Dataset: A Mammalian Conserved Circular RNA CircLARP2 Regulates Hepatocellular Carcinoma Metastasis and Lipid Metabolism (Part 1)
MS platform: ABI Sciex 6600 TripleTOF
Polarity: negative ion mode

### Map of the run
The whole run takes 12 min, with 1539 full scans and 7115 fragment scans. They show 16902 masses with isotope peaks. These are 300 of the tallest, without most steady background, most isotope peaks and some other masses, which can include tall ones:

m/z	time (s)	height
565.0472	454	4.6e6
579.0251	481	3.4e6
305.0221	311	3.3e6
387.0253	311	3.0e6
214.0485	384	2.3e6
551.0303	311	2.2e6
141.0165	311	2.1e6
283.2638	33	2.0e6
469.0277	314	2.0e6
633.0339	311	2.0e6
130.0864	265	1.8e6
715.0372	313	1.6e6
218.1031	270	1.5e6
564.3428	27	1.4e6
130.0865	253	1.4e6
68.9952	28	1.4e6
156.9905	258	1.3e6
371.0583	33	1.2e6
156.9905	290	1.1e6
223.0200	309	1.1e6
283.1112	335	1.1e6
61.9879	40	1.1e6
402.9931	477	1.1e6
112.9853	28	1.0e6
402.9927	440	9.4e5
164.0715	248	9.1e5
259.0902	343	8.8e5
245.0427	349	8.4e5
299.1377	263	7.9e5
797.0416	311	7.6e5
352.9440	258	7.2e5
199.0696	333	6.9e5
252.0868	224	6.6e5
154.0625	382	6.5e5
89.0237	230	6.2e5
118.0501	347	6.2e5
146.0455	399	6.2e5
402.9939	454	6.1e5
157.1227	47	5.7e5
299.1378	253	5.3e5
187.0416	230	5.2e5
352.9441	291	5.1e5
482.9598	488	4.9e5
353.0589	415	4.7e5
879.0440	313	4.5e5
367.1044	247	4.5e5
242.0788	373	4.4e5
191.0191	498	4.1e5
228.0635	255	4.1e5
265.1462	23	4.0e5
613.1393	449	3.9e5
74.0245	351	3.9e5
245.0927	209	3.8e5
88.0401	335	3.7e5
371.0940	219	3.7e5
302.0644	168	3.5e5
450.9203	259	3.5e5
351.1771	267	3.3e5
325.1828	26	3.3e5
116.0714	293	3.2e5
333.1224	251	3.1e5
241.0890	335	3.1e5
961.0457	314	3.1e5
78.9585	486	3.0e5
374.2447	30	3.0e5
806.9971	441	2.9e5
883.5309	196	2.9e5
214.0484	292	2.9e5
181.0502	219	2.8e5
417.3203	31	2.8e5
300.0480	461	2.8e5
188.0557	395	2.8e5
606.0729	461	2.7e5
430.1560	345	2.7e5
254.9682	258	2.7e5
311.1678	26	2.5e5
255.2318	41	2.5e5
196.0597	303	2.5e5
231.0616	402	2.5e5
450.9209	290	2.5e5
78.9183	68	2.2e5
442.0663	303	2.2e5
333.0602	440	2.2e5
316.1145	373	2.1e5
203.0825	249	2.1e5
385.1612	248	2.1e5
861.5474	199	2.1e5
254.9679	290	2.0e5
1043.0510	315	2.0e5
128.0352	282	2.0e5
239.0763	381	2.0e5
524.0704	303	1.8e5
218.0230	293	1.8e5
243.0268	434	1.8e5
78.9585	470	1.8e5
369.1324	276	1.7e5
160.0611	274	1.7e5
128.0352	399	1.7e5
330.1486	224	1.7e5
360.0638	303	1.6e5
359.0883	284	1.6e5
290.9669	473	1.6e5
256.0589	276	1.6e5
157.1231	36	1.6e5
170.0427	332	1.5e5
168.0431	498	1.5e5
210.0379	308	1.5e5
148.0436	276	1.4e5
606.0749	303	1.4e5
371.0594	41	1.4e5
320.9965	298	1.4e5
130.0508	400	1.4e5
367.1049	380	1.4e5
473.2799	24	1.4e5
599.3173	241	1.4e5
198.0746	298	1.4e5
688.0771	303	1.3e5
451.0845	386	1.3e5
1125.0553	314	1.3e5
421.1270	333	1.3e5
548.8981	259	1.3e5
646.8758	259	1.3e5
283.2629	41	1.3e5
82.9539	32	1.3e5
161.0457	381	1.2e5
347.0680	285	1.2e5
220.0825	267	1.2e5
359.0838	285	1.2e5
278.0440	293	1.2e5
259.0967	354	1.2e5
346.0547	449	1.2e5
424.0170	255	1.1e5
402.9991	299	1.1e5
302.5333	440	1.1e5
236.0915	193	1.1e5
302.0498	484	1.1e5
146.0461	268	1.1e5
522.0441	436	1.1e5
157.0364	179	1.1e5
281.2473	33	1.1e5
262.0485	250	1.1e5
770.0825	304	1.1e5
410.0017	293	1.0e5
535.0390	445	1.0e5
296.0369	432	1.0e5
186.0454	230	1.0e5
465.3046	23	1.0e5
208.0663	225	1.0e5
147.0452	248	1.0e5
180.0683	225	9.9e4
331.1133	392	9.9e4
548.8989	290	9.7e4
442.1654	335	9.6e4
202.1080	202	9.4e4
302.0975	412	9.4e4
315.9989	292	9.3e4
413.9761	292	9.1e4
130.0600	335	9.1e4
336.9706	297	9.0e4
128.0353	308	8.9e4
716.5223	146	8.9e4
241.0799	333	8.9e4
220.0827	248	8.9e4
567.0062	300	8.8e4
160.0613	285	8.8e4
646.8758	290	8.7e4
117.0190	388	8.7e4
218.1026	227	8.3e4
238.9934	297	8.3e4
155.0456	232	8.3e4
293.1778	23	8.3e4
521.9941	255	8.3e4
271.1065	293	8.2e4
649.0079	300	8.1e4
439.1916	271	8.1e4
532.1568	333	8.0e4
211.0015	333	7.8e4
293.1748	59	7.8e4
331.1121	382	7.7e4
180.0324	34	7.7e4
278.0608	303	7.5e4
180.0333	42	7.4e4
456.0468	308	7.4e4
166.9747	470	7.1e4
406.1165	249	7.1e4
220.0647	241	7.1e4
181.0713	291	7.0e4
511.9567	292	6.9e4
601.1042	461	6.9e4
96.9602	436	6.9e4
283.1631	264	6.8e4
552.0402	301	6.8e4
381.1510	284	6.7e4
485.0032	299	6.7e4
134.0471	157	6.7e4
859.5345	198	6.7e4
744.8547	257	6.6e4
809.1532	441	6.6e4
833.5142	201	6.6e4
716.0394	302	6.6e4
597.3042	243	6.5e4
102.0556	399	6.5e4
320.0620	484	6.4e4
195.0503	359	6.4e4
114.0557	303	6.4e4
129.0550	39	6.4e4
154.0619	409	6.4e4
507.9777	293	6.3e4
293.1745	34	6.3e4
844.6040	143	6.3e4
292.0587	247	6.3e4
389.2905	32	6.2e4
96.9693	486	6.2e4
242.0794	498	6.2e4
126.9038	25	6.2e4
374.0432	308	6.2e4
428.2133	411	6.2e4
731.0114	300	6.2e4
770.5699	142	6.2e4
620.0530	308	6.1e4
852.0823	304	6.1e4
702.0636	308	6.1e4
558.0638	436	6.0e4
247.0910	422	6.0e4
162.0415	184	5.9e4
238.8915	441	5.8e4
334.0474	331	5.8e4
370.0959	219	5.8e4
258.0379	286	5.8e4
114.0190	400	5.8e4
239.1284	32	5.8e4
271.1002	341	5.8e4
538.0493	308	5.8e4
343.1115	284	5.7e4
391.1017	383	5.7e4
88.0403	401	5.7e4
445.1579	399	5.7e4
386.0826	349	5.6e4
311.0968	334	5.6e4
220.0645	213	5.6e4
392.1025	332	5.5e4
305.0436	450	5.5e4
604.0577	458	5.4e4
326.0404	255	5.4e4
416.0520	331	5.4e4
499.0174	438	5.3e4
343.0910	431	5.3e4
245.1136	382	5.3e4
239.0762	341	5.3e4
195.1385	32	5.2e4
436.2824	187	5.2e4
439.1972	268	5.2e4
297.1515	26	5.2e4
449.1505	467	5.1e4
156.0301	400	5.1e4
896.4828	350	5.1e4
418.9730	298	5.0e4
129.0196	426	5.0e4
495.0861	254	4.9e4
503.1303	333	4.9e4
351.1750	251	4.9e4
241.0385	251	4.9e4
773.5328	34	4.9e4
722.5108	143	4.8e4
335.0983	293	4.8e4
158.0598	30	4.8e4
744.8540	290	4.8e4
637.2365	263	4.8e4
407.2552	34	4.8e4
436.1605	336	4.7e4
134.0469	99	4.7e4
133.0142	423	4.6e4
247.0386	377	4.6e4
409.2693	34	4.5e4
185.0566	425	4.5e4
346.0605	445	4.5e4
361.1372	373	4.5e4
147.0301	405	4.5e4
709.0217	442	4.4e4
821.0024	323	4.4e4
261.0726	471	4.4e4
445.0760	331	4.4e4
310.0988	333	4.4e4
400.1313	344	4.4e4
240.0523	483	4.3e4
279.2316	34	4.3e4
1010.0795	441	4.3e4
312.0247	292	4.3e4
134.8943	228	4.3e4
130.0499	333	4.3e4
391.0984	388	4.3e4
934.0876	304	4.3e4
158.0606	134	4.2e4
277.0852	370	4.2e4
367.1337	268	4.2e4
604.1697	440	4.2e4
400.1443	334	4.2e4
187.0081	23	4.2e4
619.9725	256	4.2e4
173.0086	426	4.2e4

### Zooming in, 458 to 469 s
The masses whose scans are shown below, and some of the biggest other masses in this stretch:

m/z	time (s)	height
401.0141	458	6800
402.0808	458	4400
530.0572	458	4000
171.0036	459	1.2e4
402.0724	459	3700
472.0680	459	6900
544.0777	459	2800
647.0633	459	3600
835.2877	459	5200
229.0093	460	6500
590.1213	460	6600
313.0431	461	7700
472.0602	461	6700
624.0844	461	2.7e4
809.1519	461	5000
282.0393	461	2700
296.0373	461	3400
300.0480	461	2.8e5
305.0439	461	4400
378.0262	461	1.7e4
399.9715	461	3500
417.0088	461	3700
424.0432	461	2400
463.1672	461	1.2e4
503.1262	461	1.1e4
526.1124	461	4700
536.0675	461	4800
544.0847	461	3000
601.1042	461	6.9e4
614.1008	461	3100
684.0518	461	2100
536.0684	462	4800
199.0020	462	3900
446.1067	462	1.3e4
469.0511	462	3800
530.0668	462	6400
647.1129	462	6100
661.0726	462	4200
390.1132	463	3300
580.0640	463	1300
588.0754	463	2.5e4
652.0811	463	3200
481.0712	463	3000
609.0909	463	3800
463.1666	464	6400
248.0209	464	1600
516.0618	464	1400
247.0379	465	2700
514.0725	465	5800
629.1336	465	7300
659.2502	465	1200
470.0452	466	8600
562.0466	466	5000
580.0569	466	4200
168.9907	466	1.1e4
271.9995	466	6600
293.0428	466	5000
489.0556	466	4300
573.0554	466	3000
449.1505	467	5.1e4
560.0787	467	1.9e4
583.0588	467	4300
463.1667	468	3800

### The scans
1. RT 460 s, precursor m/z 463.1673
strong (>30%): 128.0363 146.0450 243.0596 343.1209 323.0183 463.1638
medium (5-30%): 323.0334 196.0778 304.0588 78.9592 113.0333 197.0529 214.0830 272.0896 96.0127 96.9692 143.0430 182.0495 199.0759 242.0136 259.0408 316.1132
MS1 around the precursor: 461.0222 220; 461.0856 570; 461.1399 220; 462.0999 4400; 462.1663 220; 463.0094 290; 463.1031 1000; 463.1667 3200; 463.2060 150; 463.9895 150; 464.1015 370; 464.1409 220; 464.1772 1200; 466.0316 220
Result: The ion is C17H27N4O11-.
Peak assignments:
463.1638 C17H27N4O11- precursor
316.1132 C12H18N3O7-
272.0896 C10H14N3O6-
259.0408 C5H11N2O10-
214.0830 C8H12N3O4-
199.0759 C13H11O2-
196.0778 C13H10NO-
146.0450 C5H8NO4-
128.0363 C5H6NO3-

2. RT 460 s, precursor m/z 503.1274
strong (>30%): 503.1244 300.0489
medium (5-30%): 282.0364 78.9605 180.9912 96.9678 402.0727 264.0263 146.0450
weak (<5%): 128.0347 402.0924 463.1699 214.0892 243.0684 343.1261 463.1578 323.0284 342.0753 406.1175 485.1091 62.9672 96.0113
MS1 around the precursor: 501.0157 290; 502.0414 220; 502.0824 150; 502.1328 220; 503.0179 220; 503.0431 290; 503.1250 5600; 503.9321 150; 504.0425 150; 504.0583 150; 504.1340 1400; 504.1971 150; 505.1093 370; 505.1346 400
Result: C16H28N2O14P-; most likely C16H29N2O14P as [M-H]-. No structure assigned. Class: Organooxygen compounds.
Candidates for C16H29N2O14P [M-H]-, with the chance of each:
8% diacetylchitobiose-6'-phosphate, CC(=O)NC1C(O)OC(CO)C(OC2OC(COP(=O)(O)O)C(O)C(O)C2NC(C)=O)C1O
5% alpha-ManpAc-(1-P-6)-ManpAc, CC(=O)NC1C(O)OC(COP(=O)(O)OC2OC(CO)C(O)C(O)C2NC(C)=O)C(O)C1O
87% other
Peak assignments:
503.1244 C16H28N2O14P- precursor
342.0753 C14H17NO7P-
300.0489 C8H15NO9P-
264.0263 C8H11NO7P-
214.0892 C13H12NO2-
180.9912 C4H6O6P-
146.0450 C5H8NO4-
128.0347 C5H6NO3-

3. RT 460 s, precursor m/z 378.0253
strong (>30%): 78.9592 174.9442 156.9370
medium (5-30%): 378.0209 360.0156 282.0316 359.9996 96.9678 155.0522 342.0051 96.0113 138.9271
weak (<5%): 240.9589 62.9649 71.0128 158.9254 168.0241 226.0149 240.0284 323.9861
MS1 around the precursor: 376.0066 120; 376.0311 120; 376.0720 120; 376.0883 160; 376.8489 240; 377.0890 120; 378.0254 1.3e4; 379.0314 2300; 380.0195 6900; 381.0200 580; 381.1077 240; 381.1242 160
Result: Likely inorganic or metal-containing ion.

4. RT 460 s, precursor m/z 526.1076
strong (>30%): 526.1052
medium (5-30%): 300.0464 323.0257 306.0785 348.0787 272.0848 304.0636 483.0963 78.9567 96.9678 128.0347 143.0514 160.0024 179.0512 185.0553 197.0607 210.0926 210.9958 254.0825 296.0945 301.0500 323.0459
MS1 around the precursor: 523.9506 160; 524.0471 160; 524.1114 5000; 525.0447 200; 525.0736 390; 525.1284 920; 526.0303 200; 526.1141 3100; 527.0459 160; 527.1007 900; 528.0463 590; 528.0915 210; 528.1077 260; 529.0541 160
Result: Best ion formula, uncertain: C18H21N7O10P-. Another ion of the same compound would help confirm this.
Peak assignments:
179.0512 C13H7O-
143.0514 C10H7O-
128.0347 C5H6NO3-

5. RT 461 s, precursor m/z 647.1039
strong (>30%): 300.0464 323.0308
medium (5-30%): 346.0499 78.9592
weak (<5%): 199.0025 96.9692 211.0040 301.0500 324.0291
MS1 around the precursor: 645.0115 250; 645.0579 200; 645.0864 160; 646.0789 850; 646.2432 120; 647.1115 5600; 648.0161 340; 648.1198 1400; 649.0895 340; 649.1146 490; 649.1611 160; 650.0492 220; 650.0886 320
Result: Formula candidates: C25H28O18P- 0.37. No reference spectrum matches.

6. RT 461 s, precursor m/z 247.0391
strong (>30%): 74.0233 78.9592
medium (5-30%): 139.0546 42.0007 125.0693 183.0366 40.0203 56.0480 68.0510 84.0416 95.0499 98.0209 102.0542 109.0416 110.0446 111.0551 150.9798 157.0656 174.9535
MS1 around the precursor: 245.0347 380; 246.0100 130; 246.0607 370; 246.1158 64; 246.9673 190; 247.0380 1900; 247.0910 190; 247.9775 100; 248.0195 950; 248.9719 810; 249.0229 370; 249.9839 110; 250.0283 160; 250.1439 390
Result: The ion is C8H11N2O5S-. Another ion of the same compound would help confirm this.

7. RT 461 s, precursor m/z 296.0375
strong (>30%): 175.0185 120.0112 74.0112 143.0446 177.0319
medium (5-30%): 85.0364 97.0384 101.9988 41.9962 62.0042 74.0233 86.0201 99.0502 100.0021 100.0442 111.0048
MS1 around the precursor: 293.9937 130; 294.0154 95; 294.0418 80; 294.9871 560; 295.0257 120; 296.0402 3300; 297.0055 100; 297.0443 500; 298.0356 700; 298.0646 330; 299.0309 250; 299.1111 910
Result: C8H15N3O5S2, [M-H]-: Cystinylglycine or an isomer (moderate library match). NC(CSSCC(N)C(=O)NCC(=O)O)C(=O)O. (Organic acids and derivatives / Carboxylic acids and derivatives).
Peak assignments:
177.0319 C8H5N2O3-
175.0185 C5H7N2O3S-
120.0112 C3H6NO2S-

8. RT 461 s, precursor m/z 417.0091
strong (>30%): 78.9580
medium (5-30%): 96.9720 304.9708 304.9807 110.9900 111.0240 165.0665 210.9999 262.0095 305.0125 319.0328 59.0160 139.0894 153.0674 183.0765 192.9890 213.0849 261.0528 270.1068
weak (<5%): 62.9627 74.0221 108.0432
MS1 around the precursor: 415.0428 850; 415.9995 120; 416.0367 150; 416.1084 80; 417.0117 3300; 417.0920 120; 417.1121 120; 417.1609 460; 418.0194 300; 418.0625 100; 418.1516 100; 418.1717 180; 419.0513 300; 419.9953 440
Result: Best ion formula, uncertain: C10H15N2O12P2-.
Candidates for C10H16N2O12P2 [M-H]-, with the chance of each:
5% COP(=O)(O)OC1C(COP(=O)(O)O)OC(n2ccc(=O)[nH]c2=O)C1O
5% COP(=O)(O)OP(=O)(O)OCC1OC(n2ccc(=O)[nH]c2=O)C(O)C1O
3% CC1(O)C(O)C(COP(=O)(O)OP(=O)(O)O)OC1n1ccc(=O)[nH]c1=O
87% other
Peak assignments:
319.0328 C10H12N2O8P- (loss of H3PO4)
183.0765 C8H11N2O3-
165.0665 C8H9N2O2-
78.9580 O3P-

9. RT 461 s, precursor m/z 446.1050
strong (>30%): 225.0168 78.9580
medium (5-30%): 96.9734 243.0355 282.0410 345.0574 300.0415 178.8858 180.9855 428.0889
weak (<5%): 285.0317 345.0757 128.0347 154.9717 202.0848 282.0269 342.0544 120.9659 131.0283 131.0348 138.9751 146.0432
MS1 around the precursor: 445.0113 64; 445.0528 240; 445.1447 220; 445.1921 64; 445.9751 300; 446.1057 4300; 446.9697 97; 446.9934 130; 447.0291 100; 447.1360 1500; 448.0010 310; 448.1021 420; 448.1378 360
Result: C14H25NO13P-; most likely C14H26NO13P as [M-H]-. No structure assigned. Class: Organooxygen compounds.
Peak assignments:
345.0574 C10H18O11P-
243.0355 C6H11O10-
225.0168 C6H10O7P-
78.9580 O3P-

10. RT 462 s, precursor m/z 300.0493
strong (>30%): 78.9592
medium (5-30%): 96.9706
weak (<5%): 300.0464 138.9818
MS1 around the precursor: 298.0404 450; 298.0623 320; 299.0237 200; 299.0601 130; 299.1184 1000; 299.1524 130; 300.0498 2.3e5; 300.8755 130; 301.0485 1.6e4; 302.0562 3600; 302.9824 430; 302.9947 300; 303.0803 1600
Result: The ion is C8H15NO9P-. Class: Organooxygen compounds. May be an in-source fragment.
Peak assignments:
300.0464 C8H15NO9P- precursor
96.9706 H2O4P-
78.9592 O3P-

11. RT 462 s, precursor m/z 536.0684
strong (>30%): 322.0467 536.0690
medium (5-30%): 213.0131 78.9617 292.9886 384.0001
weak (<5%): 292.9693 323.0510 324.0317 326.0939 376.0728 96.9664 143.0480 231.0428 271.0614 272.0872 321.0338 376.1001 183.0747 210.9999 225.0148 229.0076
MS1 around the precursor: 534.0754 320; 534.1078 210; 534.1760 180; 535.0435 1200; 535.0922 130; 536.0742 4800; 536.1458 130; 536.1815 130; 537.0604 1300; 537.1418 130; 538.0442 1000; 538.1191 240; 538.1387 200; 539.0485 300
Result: C14H24N3O15P2-; most likely C14H25N3O15P2 as [M-H]-. No structure assigned. Class: Pyrimidine nucleotides. A better scan would help confirm this.
Candidates for C14H25N3O15P2 [M-H]-, with the chance of each:
22% Cytidine diphosphate ribitol, N=c1ccn(C2OC(COP(=O)(O)OP(=O)(O)OCC(O)C(O)C(O)CO)C(O)C2O)c(O)n1
78% other

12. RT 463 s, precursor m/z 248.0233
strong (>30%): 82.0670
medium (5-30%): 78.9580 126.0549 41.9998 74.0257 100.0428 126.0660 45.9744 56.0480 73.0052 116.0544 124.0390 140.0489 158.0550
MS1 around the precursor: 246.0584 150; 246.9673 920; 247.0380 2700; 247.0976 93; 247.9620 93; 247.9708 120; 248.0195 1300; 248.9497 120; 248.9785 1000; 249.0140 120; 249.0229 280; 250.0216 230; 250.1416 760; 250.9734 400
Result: Formula candidates: C8H10NO6S- 0.60. If right, neutral C8H11NO6S, [M-H]-. Assuming C8H10NO6S-: fragments: 126.0549 C6H8NO2-, 116.0544 C5H10NS-, 82.0670 C5H8N-, 74.0257 C2H4NO2-, 41.9998 CNO-. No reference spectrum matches.

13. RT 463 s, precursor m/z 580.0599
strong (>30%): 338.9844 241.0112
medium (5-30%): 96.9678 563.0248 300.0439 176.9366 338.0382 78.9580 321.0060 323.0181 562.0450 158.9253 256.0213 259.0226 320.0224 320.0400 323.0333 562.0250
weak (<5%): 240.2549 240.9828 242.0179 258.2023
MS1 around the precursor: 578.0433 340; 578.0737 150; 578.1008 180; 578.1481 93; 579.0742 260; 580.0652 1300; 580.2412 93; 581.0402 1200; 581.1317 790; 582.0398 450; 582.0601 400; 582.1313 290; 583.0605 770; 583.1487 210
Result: Best ion formula, uncertain: C15H24N3O17P2-.
Candidates for C15H25N3O17P2 [M-H]-, with the chance of each:
19% Nc1cn(C2OC(COP(=O)(O)OP(=O)(O)OC3OC(CO)C(O)C(O)C3O)C(O)C2O)c(=O)[nH]c1=O
3% NC(O)C1OC(OP(=O)(O)OP(=O)(O)OCC2OC(n3ccc(=O)[nH]c3=O)C(O)C2O)C(O)C(O)C1O
78% other
Peak assignments:
562.0450 C15H22N3O16P2- (loss of H2O)
78.9580 O3P-

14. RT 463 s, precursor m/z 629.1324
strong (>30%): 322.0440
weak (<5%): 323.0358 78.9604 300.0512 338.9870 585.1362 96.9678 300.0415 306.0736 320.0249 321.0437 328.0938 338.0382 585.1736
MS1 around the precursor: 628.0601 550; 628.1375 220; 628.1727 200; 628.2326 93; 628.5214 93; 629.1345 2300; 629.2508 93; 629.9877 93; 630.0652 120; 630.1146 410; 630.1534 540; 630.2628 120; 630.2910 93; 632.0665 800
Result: C20H30N4O17P-; most likely C20H31N4O17P as [M-H]-. No structure assigned.
Candidates for C20H31N4O17P [M-H]-, with the chance of each:
49% CMP-N-glycoloyl-beta-neuraminic acid, Nc1ccn(C2OC(COP(=O)(O)OC3(C(=O)O)CC(O)C(NC(=O)CO)C(C(O)C(O)CO)O3)C(O)C2O)c(=O)n1
4% Nc1ccn(C2OC(COP(=O)(O)OCC(O)C(O)C3OC(O)(C(=O)O)CC(O)C3NC(=O)CO)C(O)C2O)c(=O)n1
3% CC(=O)NC1C(O)CC(OOP(=O)(O)OCC2OC(n3ccc(N)nc3=O)C(O)C2O)(C(=O)O)OC1C(O)C(O)CO
44% other

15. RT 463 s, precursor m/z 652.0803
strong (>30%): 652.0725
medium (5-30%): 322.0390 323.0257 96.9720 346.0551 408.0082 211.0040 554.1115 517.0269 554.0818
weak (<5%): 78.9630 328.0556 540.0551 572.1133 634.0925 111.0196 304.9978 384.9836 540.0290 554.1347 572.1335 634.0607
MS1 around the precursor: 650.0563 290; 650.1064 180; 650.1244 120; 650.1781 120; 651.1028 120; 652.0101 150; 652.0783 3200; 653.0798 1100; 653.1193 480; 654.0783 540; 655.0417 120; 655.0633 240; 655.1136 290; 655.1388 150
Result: Mass differences fit HPO3 to 572.1133. Formula candidates: C18H28N3O19P2- 0.48. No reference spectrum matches.

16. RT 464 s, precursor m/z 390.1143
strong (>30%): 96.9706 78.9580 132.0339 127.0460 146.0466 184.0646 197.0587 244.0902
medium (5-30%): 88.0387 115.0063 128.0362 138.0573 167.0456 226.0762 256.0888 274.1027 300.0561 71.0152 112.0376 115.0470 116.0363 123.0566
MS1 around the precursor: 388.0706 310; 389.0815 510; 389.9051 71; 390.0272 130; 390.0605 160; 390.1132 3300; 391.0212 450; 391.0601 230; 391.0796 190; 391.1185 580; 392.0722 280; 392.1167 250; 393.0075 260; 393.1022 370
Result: Small ions: 138.0573 C7H8NO2-, 71.0152 C3H3O2-. No confident formula. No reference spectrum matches.

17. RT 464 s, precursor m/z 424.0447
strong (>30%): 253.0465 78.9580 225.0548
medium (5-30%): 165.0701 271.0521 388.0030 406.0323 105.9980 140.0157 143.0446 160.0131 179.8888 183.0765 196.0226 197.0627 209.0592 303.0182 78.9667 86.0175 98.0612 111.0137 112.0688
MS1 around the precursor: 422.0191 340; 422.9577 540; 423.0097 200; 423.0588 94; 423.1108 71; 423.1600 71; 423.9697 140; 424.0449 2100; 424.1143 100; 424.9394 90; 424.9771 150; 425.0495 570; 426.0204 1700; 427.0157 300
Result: Tentatively Cdk1/2 Inhibitor III, Nc1nc(Nc2ccc(S(N)(=O)=O)cc2)nn1C(=S)Nc1c(F)cccc1F or a related isomer (C15H13F2N7O2S2, [M-H]-).
Candidates for C15H13F2N7O2S2 [M-H]-, with the chance of each:
42% Cdk1/2 Inhibitor III, Nc1nc(Nc2ccc(S(N)(=O)=O)cc2)nn1C(=S)Nc1c(F)cccc1F
3% Nc1nc(Nc2ccc(S(N)(=O)=O)cc2)n(C(=S)Nc2c(F)cccc2F)n1
55% other
Peak assignments:
253.0465 C11H10FN2O2S-
140.0157 C6H3FNO2-
98.0612 C5H8NO-
78.9667 CFOS-

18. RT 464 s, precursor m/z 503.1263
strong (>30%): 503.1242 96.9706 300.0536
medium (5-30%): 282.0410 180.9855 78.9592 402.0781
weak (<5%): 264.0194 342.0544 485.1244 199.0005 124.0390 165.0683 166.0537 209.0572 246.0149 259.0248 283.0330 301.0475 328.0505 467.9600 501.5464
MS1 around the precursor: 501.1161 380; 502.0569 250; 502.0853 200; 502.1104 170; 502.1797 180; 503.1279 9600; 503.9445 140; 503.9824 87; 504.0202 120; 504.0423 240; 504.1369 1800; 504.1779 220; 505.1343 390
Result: C16H28N2O14P-; most likely C16H29N2O14P as [M-H]-. No structure assigned. Class: Organooxygen compounds.
Candidates for C16H29N2O14P [M-H]-, with the chance of each:
8% diacetylchitobiose-6'-phosphate, CC(=O)NC1C(O)OC(CO)C(OC2OC(COP(=O)(O)O)C(O)C(O)C2NC(C)=O)C1O
5% alpha-ManpAc-(1-P-6)-ManpAc, CC(=O)NC1C(O)OC(COP(=O)(O)OC2OC(CO)C(O)C(O)C2NC(C)=O)C(O)C1O
87% other
Peak assignments:
503.1242 C16H28N2O14P- precursor
402.0781 C12H21NO12P-
96.9706 H2O4P-
78.9592 O3P-

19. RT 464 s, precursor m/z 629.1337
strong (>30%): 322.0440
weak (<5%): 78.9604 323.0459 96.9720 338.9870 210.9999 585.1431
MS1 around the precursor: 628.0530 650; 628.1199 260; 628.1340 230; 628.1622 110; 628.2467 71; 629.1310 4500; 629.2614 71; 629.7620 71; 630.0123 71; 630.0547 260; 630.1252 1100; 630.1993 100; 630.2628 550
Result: C20H30N4O17P-; most likely C20H31N4O17P as [M-H]-. No structure assigned.
Candidates for C20H31N4O17P [M-H]-, with the chance of each:
49% CMP-N-glycoloyl-beta-neuraminic acid, Nc1ccn(C2OC(COP(=O)(O)OC3(C(=O)O)CC(O)C(NC(=O)CO)C(C(O)C(O)CO)O3)C(O)C2O)c(=O)n1
4% Nc1ccn(C2OC(COP(=O)(O)OCC(O)C(O)C3OC(O)(C(=O)O)CC(O)C3NC(=O)CO)C(O)C2O)c(=O)n1
3% CC(=O)NC1C(O)CC(OOP(=O)(O)OCC2OC(n3ccc(N)nc3=O)C(O)C2O)(C(=O)O)OC1C(O)C(O)CO
44% other

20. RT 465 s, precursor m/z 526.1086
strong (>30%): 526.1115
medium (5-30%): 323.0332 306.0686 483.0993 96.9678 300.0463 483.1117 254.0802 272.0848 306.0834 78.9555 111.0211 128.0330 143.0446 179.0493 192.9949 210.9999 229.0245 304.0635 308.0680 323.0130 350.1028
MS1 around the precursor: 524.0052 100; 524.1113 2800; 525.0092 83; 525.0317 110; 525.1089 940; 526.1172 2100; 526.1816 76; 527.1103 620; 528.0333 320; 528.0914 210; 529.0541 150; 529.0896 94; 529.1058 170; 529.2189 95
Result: Best ion formula, uncertain: C18H21N7O10P-. Another ion of the same compound would help confirm this.

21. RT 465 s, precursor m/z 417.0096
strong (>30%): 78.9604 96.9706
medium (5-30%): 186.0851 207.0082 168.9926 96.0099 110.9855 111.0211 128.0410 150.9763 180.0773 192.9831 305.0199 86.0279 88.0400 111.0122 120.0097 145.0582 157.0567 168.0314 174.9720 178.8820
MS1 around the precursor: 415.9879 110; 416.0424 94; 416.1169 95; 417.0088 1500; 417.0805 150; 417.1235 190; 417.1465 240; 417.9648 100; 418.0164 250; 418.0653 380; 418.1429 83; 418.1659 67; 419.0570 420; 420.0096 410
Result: C10H15N2O12P2-; most likely C10H16N2O12P2 as [M-H]-. No structure assigned. A better scan would help confirm this.
Candidates for C10H16N2O12P2 [M-H]-, with the chance of each:
23% COP(=O)(O)OP(=O)(O)OCC1OC(n2ccc(=O)[nH]c2=O)C(O)C1O
6% COP(=O)(O)OC1C(COP(=O)(O)O)OC(n2ccc(=O)[nH]c2=O)C1O
4% Cc1cn(C2OC(COP(=O)(O)OP(=O)(O)O)C(O)C2O)c(=O)[nH]c1=O
4% CC1(O)C(O)C(COP(=O)(O)OP(=O)(O)O)OC1n1ccc(=O)[nH]c1=O
4% O=c1ccn(C2OC(COP(=O)(O)OP(=O)(O)O)C(CO)C2O)c(=O)[nH]1
59% other
Peak assignments:
207.0082 C5H9N2O3P2-
168.9926 C2H7N2O3P2-
168.0314 C7H6NO4-
110.9855 CH4O4P-
96.9706 H2O4P-
96.0099 C4H2NO2-
88.0400 C3H6NO2-

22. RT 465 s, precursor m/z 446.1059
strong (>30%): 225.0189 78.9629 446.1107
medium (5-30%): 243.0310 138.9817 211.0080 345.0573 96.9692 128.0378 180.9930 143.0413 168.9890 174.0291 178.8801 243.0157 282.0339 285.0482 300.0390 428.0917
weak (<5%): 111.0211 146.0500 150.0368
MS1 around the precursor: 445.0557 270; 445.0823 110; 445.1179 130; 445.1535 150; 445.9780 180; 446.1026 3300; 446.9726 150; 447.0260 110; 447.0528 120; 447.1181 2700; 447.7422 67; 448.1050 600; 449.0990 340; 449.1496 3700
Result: C14H25NO13P-; most likely C14H26NO13P as [M-H]-. No structure assigned.
Peak assignments:
446.1107 C14H25NO13P- precursor
345.0573 C10H18O11P-
243.0310 C13H7O5-
243.0157 C9H7O8-
211.0080 C5H7O9-
111.0211 C2H8O3P-
96.9692 H2O4P-

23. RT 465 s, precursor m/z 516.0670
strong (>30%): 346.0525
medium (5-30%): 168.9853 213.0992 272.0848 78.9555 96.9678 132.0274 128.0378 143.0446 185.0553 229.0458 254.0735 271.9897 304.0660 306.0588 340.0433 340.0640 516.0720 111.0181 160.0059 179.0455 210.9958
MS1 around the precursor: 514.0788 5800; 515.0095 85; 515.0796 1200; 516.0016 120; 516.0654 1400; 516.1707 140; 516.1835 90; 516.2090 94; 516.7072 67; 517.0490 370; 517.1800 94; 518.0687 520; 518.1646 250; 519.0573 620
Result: No confident formula. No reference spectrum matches.

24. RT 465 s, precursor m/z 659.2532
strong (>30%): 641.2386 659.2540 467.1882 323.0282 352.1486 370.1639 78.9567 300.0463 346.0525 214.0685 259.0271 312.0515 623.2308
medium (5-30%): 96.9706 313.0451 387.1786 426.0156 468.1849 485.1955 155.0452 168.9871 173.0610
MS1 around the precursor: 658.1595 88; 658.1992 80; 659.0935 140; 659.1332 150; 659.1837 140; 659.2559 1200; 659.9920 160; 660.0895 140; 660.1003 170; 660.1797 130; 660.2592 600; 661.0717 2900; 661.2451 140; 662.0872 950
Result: Mass differences fit 2 H2O to 623.2308. Formula candidates: C33H41FN2O9P- 0.49; C34H41ClFN2O8- 0.49. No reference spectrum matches.

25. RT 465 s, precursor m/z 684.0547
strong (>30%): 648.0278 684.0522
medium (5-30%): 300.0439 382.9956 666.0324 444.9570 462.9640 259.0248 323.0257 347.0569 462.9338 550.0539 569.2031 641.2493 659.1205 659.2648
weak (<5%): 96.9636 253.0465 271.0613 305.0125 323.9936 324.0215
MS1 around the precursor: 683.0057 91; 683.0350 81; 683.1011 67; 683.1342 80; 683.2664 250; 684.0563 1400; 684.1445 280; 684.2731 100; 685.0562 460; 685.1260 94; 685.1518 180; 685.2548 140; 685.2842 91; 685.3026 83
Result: Formula candidates: C22H22NO24- 0.21. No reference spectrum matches.

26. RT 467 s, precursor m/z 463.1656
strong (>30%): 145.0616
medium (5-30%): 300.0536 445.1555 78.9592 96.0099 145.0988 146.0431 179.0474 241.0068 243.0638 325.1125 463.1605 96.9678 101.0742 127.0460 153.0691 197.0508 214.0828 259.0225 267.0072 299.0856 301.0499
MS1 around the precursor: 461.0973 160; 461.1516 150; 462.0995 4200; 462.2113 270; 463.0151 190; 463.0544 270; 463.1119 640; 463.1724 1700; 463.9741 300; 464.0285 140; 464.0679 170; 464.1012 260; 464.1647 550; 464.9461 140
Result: C17H27N4O11-; most likely C17H28N4O11 as [M-H]-. No structure assigned. A better scan would help confirm this.
Peak assignments:
445.1555 C17H25N4O10- (loss of H2O)
325.1125 C12H21O10-
300.0536 C15H10NO6-
299.0856 C7H15N4O9-
259.0225 C8H7N2O8-
243.0638 C9H11N2O6-
214.0828 C8H12N3O4-
179.0474 C8H7N2O3-
145.0988 C6H13N2O2-
145.0616 C5H9N2O3-
96.0099 C4H2NO2-

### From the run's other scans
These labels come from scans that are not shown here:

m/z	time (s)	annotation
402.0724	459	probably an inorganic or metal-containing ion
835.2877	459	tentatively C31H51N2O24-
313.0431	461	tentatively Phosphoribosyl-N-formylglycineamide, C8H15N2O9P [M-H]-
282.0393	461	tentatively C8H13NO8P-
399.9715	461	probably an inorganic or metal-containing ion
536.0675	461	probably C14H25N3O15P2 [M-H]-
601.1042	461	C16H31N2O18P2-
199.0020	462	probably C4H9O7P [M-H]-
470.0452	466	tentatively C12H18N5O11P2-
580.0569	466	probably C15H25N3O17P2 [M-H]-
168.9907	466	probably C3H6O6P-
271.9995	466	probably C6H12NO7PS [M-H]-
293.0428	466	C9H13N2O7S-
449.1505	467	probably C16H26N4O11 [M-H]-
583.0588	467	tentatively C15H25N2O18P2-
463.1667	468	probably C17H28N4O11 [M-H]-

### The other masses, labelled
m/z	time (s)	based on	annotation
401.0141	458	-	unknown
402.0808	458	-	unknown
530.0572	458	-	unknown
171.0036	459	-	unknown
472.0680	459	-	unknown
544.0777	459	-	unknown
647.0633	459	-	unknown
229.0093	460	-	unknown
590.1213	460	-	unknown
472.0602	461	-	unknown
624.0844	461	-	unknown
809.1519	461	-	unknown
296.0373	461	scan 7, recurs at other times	tentatively Cystinylglycine or an isomer, C8H15N3O5S2 [M-H]- (perhaps background, or a peak's tail)
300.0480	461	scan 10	C8H15NO9P-
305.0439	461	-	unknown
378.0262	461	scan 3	probably an inorganic or metal-containing ion
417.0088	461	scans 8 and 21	probably C10H16N2O12P2 [M-H]-
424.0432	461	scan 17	tentatively Cdk1/2 Inhibitor III or an isomer, C15H13F2N7O2S2 [M-H]-
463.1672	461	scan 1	C17H27N4O11-
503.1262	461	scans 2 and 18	probably C16H29N2O14P [M-H]-
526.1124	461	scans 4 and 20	tentatively C18H21N7O10P-
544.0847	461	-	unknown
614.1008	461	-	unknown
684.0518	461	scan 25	unknown
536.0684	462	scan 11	probably C14H25N3O15P2 [M-H]-
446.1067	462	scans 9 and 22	probably C14H26NO13P [M-H]-
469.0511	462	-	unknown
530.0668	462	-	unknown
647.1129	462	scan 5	unknown
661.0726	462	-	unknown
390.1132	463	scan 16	unknown
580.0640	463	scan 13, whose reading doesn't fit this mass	unknown
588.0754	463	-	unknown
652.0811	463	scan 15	unknown
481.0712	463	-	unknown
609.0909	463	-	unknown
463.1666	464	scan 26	probably C17H28N4O11 [M-H]-
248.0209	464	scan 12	unknown
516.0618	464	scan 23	unknown
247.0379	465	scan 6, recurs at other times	probably C8H11N2O5S- (perhaps background, or a peak's tail)
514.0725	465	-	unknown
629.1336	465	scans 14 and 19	probably C20H31N4O17P [M-H]-
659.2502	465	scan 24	unknown
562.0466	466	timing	probably [M-H-H2O]- of the molecule that gives 580.0569 (C15H25N3O17P2)
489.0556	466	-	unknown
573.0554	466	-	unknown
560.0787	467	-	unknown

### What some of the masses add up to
- At 466 s, 2 masses probably come from one molecule, C15H25N3O17P2: 580.0569 [M-H]- and 562.0466 [M-H-H2O]-.